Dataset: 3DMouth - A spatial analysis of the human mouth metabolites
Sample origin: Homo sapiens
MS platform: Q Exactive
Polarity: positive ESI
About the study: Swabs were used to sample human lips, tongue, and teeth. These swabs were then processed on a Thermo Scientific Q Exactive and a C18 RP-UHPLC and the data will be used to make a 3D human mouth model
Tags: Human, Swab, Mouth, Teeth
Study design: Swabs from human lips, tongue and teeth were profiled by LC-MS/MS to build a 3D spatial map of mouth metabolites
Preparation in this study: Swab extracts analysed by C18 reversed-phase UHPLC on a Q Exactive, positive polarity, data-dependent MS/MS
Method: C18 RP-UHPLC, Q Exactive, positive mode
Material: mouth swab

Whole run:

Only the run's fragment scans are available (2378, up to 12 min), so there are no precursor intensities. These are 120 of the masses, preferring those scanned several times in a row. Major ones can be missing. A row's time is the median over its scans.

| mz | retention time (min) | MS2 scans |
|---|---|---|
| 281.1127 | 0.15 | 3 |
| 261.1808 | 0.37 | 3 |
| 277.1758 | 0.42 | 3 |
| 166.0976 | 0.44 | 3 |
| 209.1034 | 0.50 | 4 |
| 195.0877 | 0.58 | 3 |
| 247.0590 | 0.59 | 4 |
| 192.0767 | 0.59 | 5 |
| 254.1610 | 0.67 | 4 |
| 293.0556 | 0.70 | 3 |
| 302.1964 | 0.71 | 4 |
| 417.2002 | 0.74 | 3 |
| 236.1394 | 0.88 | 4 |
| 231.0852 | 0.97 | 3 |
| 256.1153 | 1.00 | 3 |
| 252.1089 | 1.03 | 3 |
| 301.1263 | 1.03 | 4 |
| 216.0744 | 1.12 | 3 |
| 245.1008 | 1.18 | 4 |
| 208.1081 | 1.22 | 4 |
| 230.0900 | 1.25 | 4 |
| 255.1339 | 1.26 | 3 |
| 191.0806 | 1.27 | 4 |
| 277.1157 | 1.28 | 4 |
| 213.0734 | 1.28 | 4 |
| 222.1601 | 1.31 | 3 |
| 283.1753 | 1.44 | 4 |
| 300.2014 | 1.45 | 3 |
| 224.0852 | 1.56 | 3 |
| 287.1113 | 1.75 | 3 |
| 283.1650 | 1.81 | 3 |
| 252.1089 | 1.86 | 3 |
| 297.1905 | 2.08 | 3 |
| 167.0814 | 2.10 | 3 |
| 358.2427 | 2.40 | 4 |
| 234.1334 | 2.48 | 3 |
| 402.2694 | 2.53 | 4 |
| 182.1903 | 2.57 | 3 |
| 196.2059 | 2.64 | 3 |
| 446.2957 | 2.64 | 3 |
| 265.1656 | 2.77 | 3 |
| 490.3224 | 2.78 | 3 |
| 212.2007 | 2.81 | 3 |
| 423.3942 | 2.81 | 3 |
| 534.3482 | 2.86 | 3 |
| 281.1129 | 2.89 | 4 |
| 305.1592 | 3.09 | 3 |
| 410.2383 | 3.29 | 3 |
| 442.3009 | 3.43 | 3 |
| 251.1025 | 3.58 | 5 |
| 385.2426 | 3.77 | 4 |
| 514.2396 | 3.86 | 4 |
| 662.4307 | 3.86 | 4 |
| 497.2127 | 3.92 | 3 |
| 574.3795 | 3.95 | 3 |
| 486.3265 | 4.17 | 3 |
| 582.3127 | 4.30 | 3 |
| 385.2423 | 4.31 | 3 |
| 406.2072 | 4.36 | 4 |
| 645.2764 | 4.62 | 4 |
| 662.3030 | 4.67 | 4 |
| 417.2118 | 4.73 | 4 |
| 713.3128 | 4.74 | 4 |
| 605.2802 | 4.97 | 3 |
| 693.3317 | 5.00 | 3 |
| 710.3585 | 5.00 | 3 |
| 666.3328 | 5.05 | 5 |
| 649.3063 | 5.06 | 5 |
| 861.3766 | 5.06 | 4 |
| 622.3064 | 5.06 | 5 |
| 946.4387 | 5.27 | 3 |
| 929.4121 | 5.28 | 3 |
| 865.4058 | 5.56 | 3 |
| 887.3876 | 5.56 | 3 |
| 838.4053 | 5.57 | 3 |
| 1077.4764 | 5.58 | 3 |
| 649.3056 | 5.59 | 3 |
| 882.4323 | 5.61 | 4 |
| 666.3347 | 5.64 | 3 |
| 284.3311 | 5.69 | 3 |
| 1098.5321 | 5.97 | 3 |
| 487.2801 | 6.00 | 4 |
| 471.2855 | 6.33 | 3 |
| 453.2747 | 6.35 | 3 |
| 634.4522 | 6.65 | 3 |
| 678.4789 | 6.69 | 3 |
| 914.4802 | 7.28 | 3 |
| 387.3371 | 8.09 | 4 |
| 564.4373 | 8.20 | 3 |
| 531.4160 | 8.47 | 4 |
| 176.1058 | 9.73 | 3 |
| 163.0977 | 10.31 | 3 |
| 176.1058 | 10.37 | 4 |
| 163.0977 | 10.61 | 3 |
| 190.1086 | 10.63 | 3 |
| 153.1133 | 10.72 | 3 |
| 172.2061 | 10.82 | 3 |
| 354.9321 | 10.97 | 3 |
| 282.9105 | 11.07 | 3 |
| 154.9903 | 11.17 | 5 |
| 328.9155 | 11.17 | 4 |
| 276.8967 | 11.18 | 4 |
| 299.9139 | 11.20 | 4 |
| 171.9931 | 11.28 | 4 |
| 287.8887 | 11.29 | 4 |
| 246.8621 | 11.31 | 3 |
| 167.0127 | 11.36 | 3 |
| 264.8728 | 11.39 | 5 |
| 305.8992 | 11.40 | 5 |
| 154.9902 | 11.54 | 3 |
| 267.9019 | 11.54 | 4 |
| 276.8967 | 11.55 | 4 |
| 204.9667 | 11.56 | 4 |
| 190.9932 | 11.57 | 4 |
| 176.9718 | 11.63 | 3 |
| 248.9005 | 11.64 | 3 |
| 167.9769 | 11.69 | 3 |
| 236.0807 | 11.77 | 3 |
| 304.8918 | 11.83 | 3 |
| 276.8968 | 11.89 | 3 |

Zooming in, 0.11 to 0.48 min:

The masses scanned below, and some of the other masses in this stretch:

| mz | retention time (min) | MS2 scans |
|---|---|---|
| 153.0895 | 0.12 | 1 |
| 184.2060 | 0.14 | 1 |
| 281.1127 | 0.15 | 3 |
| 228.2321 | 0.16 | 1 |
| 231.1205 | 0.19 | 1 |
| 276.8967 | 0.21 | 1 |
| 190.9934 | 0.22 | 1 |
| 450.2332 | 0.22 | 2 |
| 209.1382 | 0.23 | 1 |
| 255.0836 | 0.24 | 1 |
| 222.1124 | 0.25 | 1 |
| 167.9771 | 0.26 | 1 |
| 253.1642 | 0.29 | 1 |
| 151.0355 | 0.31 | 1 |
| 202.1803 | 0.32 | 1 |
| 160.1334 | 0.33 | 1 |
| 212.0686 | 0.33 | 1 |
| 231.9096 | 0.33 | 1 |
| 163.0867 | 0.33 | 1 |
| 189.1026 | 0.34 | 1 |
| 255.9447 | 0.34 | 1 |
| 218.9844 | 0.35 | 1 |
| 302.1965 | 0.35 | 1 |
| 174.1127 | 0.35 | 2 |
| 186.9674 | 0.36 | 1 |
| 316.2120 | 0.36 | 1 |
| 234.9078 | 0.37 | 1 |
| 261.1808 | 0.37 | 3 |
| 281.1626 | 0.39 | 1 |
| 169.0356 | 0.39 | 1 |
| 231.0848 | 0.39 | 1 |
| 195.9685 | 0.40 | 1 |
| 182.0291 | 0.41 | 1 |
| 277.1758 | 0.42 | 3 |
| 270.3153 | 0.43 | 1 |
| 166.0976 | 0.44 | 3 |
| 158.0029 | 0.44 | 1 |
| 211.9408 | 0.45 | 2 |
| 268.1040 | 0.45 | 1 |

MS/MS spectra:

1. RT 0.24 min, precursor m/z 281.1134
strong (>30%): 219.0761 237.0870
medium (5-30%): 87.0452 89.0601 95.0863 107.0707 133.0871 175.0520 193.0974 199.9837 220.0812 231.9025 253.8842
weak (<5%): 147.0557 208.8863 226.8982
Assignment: Tentative composition C13H17N2O5+. A better scan would help confirm this.
Fragment ions: 87.0452 C4H7O2+; 89.0601 C4H9O2+; 95.0863 C7H11+; 107.0707 C4H11O3+; 147.0557 C8H7N2O+; 175.0520 C9H7N2O2+; 193.0974 C10H13N2O2+; 219.0761 C11H11N2O3+; 237.0870 C11H13N2O4+
Structure candidates for C13H18N2O6 [M+H-H2O]+, most likely first: Cc1ccc(NC(=O)OCCO)cc1NC(=O)OCCO 21%; something else 79%

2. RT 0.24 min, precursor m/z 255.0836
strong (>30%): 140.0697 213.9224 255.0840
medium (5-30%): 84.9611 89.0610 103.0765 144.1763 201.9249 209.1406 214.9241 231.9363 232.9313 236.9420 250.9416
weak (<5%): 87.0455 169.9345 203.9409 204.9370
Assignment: Tentative composition C10H16NaO6+. This ion alone may not settle the call. Much of the strong signal is not assigned to this ion.

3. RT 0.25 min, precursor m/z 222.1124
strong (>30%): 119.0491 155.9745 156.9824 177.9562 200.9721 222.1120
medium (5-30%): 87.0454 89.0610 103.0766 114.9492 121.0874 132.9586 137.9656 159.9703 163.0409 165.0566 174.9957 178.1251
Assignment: Ion formula C12H16NO3+; adduct and structure open. A better scan would help confirm this. Much of the strong signal is not assigned to this ion.

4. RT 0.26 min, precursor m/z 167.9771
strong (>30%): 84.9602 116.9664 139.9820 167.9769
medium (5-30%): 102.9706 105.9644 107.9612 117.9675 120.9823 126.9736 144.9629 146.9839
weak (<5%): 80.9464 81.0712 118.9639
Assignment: Likely inorganic or metal-containing ion.

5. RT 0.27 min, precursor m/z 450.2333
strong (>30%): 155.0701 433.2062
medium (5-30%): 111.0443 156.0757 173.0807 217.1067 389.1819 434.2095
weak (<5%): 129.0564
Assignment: Likely 1,4,7,14,17,20-hexaoxacyclohexacosane-8,13,21,26-tetrone, O=C1CCCCC(=O)OCCOCCOC(=O)CCCCC(=O)OCCOCCO1 (C20H32O10, [M+NH4]+). Class: Carboxylic acids and derivatives.
Fragment ions: 111.0443 C6H7O2+; 129.0564 C6H9O3+; 173.0807 C8H13O4+; 217.1067 C10H17O5+; 389.1819 C18H29O9+; 433.2062 C20H33O10+
Structure candidates for C20H32O10 [M+NH4]+, most likely first: 1,4,7,14,17,20-hexaoxacyclohexacosane-8,13,21,26-tetrone, O=C1CCCCC(=O)OCCOCCOC(=O)CCCCC(=O)OCCOCCO1 74%; something else 26%

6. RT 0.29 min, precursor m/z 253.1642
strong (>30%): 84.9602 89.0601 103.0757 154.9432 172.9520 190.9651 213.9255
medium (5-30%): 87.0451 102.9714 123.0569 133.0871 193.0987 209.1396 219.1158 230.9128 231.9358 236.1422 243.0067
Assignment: Ion formula C11H25O6+; adduct and structure open. Much of the strong signal is not assigned to this ion.

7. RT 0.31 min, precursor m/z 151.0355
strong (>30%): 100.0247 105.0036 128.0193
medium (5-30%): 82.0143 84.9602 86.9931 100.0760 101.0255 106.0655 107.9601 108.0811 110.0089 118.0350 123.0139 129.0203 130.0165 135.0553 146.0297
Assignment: Probably not a sample metabolite as such: magnesium adduct ion, MgC5H7N2O2+.

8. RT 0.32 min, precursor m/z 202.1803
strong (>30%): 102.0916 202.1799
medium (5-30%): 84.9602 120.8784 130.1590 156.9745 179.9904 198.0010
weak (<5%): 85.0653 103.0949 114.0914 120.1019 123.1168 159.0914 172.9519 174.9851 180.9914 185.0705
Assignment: Tentatively 4-Hydroxy-1-(2-hydroxyethyl)-2,2,6,6-tetramethylpiperidine, CC1(C)CC(O)CC(C)(C)N1CCO or a related isomer (C11H23NO2, [M+H]+).
Fragment ions: 85.0653 C5H9O+; 102.0916 C5H12NO+; 114.0914 C6H12NO+; 120.1019 C5H14NO2+; 123.1168 C9H15+; 130.1590 C8H20N+; 202.1799 precursor
Structure candidates for C11H23NO2 [M+H]+, most likely first: 4-Hydroxy-1-(2-hydroxyethyl)-2,2,6,6-tetramethylpiperidine, CC1(C)CC(O)CC(C)(C)N1CCO 28%; something else 72%

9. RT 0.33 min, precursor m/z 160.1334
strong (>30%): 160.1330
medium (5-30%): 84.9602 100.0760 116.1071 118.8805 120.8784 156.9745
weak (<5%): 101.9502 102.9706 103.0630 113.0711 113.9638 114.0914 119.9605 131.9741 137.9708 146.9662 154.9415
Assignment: Ion formula C8H18NO2+; adduct and structure open.

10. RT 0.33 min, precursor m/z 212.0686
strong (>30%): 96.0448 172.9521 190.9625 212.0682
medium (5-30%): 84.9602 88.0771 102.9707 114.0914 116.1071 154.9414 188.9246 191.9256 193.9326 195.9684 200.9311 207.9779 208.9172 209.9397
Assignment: Ion formula C8H15KNO3+; adduct and structure open. This ion alone may not settle the call. Much of the strong signal is not assigned to this ion.

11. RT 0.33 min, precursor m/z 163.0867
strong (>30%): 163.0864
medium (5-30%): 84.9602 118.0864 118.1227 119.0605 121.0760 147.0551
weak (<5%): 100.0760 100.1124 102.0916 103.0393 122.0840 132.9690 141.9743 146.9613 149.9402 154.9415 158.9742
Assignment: C9H11N2O+; most likely C9H10N2O as [M+H]+. No structure assigned.

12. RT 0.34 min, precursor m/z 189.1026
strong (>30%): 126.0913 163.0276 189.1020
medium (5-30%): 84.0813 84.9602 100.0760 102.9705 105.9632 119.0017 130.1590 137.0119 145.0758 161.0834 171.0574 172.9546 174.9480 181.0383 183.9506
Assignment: Tentative composition C11H13N2O+. A better scan would help confirm this.

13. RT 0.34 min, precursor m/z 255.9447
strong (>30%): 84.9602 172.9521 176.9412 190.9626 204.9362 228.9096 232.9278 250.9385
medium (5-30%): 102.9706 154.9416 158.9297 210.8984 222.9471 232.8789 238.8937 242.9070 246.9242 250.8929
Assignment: Likely inorganic or metal-containing ion. A better scan would help confirm this.

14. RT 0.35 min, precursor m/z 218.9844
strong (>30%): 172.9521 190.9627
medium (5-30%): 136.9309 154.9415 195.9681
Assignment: Likely inorganic or metal-containing ion.

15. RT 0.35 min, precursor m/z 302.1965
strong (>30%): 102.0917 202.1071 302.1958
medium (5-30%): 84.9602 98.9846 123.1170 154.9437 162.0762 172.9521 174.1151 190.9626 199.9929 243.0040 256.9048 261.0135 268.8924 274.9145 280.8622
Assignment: Tentative composition C15H28NO5+.
Fragment ions: 102.0917 C5H12NO+; 123.1170 C9H15+; 162.0762 C6H12NO4+; 174.1151 C8H16NO3+; 202.1071 C9H16NO4+; 302.1958 precursor
Structure candidates for C15H27NO5 [M+H]+, most likely first: CC1(C)CC(OC(=O)CCC(=O)O)CC(C)(C)N1CCO 9%; CCON1C(C)(C)CC(OC(=O)CCC(=O)O)CC1(C)C 4%; something else 87%

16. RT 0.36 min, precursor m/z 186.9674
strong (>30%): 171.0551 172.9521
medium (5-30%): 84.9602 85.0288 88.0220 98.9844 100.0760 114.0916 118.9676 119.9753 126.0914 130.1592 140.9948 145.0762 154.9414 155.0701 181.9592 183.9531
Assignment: Likely metal adduct ion.

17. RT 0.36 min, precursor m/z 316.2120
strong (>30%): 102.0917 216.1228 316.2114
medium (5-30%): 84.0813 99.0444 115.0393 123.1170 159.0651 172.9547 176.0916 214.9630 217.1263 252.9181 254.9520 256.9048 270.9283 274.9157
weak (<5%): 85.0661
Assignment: Tentatively COC(=O)CCC(=O)OCCN1C(C)(C)CC(O)CC1(C)C (C16H29NO5, [M+H]+).
Fragment ions: 84.0813 C5H10N+; 85.0661 C5H9O+; 99.0444 C5H7O2+; 102.0917 C5H12NO+; 115.0393 C5H7O3+; 123.1170 C9H15+; 159.0651 C7H11O4+; 176.0916 C7H14NO4+; 216.1228 C10H18NO4+; 316.2114 precursor
Structure candidates for C16H29NO5 [M+H]+, most likely first: COC(=O)CCC(=O)OCCN1C(C)(C)CC(O)CC1(C)C 61%; C=C(CC(=O)OC)OOCCN1C(C)(C)CC(O)CC1(C)C 6%; COC(=O)CCC(=O)OCCN1C(C)(C)CCC(O)C1(C)C 3%; something else 30%

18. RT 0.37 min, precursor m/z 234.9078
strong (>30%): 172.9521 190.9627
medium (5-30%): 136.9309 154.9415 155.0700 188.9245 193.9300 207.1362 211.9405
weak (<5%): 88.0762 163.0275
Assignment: Probably not a sample metabolite as such: iron adduct ion, FeC5H4O5Cl+.

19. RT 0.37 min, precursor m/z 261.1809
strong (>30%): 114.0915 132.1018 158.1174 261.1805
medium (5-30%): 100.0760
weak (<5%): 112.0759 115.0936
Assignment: Tentative composition C12H25N2O4+.
Fragment ions: 100.0760 C5H10NO+; 112.0759 C6H10NO+; 114.0915 C6H12NO+; 132.1018 C6H14NO2+; 158.1174 C8H16NO2+; 261.1805 precursor

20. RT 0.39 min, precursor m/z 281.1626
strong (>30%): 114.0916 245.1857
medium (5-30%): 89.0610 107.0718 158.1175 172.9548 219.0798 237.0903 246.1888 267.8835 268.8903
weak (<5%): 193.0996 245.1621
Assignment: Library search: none. Formula: undetermined. Mass differences fit HCl to 245.1857. Small ions: 89.0610 C4H9O2+.

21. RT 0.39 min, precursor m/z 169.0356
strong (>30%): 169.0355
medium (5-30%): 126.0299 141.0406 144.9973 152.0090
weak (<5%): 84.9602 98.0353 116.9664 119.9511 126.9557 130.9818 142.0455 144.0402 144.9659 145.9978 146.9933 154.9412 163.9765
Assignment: Tentatively Uric acid, O=c1[nH]c(=O)c2[nH]c(O)nc2[nH]1 or a related isomer (C5H4N4O3, [M+H]+). A better scan would help confirm this.
Fragment ions: 98.0353 C3H4N3O+; 126.0299 C4H4N3O2+; 141.0406 C4H5N4O2+; 169.0355 precursor
Structure candidates for C5H4N4O3 [M+H]+, most likely first: Uric acid, O=c1[nH]c(=O)c2[nH]c(O)nc2[nH]1 43%; 2,4-dihydro-1H-pyrazolo[4,3-d]pyrimidine-3,5,7-trione, O=c1[nH]c(=O)c2[nH][nH]c(=O)c2[nH]1 3%; something else 54%

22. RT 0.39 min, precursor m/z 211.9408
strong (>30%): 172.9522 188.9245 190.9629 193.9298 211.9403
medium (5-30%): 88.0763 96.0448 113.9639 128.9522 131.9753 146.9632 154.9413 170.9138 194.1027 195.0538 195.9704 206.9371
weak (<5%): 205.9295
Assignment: Probably not a sample metabolite as such: iron adduct ion, FeC3H7NO4Cl+.

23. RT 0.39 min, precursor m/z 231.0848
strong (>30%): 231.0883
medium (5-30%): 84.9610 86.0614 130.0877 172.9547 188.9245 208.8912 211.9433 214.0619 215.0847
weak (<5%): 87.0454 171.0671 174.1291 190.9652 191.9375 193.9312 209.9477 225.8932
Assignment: Ion formula C9H12N4NaO2+; adduct and structure open. This ion alone may not settle the call.

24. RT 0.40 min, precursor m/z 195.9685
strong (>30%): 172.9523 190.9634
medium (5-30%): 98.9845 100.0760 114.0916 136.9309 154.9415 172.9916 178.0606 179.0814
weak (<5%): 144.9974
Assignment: Likely inorganic or metal-containing ion.

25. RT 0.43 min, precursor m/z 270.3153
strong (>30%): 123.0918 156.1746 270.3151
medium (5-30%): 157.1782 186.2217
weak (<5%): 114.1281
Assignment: Tentative composition C18H40N+.
Fragment ions: 114.1281 C7H16N+; 156.1746 C10H22N+; 186.2217 C12H28N+; 270.3151 precursor
Structure candidates for C18H40N [M]+, most likely first: dihexyl(dipropyl)azanium, CCCCCC[N+](CCC)(CCC)CCCCCC 27%; something else 73%

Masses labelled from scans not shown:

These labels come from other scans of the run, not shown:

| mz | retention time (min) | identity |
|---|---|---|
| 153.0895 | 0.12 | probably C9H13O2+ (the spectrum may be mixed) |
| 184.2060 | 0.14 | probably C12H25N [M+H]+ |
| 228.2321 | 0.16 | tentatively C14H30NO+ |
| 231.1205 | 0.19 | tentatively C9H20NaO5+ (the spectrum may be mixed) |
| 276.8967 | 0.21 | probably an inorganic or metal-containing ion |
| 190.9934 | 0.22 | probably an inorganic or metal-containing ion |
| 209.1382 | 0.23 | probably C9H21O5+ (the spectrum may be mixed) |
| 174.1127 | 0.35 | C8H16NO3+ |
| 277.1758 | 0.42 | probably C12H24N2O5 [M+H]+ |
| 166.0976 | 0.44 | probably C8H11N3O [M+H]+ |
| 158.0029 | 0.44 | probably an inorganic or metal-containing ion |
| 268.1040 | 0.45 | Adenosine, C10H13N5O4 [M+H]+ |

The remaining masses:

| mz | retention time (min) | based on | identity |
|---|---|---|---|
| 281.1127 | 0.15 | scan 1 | tentatively C13H17N2O5+ |
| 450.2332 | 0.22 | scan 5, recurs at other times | likely 1,4,7,14,17,20-hexaoxacyclohexacosane-8,13,21,26-tetrone, C20H32O10 [M+NH4]+, usually a lab contaminant (perhaps background, or a peak's tail) |
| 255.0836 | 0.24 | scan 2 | tentatively C10H16NaO6+ (the spectrum may be mixed) |
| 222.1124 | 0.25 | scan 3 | probably C12H16NO3+ (the spectrum may be mixed) |
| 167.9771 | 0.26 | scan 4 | probably an inorganic or metal-containing ion |
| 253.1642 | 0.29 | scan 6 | probably C11H25O6+ (the spectrum may be mixed) |
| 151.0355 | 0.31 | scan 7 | probably a magnesium adduct ion |
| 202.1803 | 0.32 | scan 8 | tentatively 4-Hydroxy-1-(2-hydroxyethyl)-2,2,6,6-tetramethylpiperidine or an isomer, C11H23NO2 [M+H]+, usually a lab contaminant |
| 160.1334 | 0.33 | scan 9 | probably C8H18NO2+ |
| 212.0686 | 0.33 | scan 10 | probably C8H15KNO3+ (the spectrum may be mixed) |
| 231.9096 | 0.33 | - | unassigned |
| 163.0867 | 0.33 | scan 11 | probably C9H10N2O [M+H]+ |
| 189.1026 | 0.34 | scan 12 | tentatively C11H13N2O+ |
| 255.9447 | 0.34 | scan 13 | probably an inorganic or metal-containing ion |
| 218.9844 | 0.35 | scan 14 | probably an inorganic or metal-containing ion |
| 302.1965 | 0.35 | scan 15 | tentatively C15H28NO5+ |
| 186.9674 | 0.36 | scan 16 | probably a metal adduct ion |
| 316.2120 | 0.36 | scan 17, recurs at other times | tentatively COC(=O)CCC(=O)OCCN1C(C)(C)CC(O)CC1(C)C, C16H29NO5 [M+H]+, usually a lab contaminant (perhaps background, or a peak's tail) |
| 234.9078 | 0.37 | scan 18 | probably an iron adduct ion |
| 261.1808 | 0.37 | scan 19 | tentatively C12H25N2O4+ |
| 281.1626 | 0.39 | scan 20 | unassigned |
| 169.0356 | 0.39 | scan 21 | tentatively Uric acid or an isomer, C5H4N4O3 [M+H]+ |
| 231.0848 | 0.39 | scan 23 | probably C9H12N4NaO2+ |
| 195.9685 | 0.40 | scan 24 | probably an inorganic or metal-containing ion |
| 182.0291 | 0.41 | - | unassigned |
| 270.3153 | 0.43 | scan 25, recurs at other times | tentatively C18H40N+ (perhaps background, or a peak's tail) |
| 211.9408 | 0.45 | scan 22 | probably an iron adduct ion |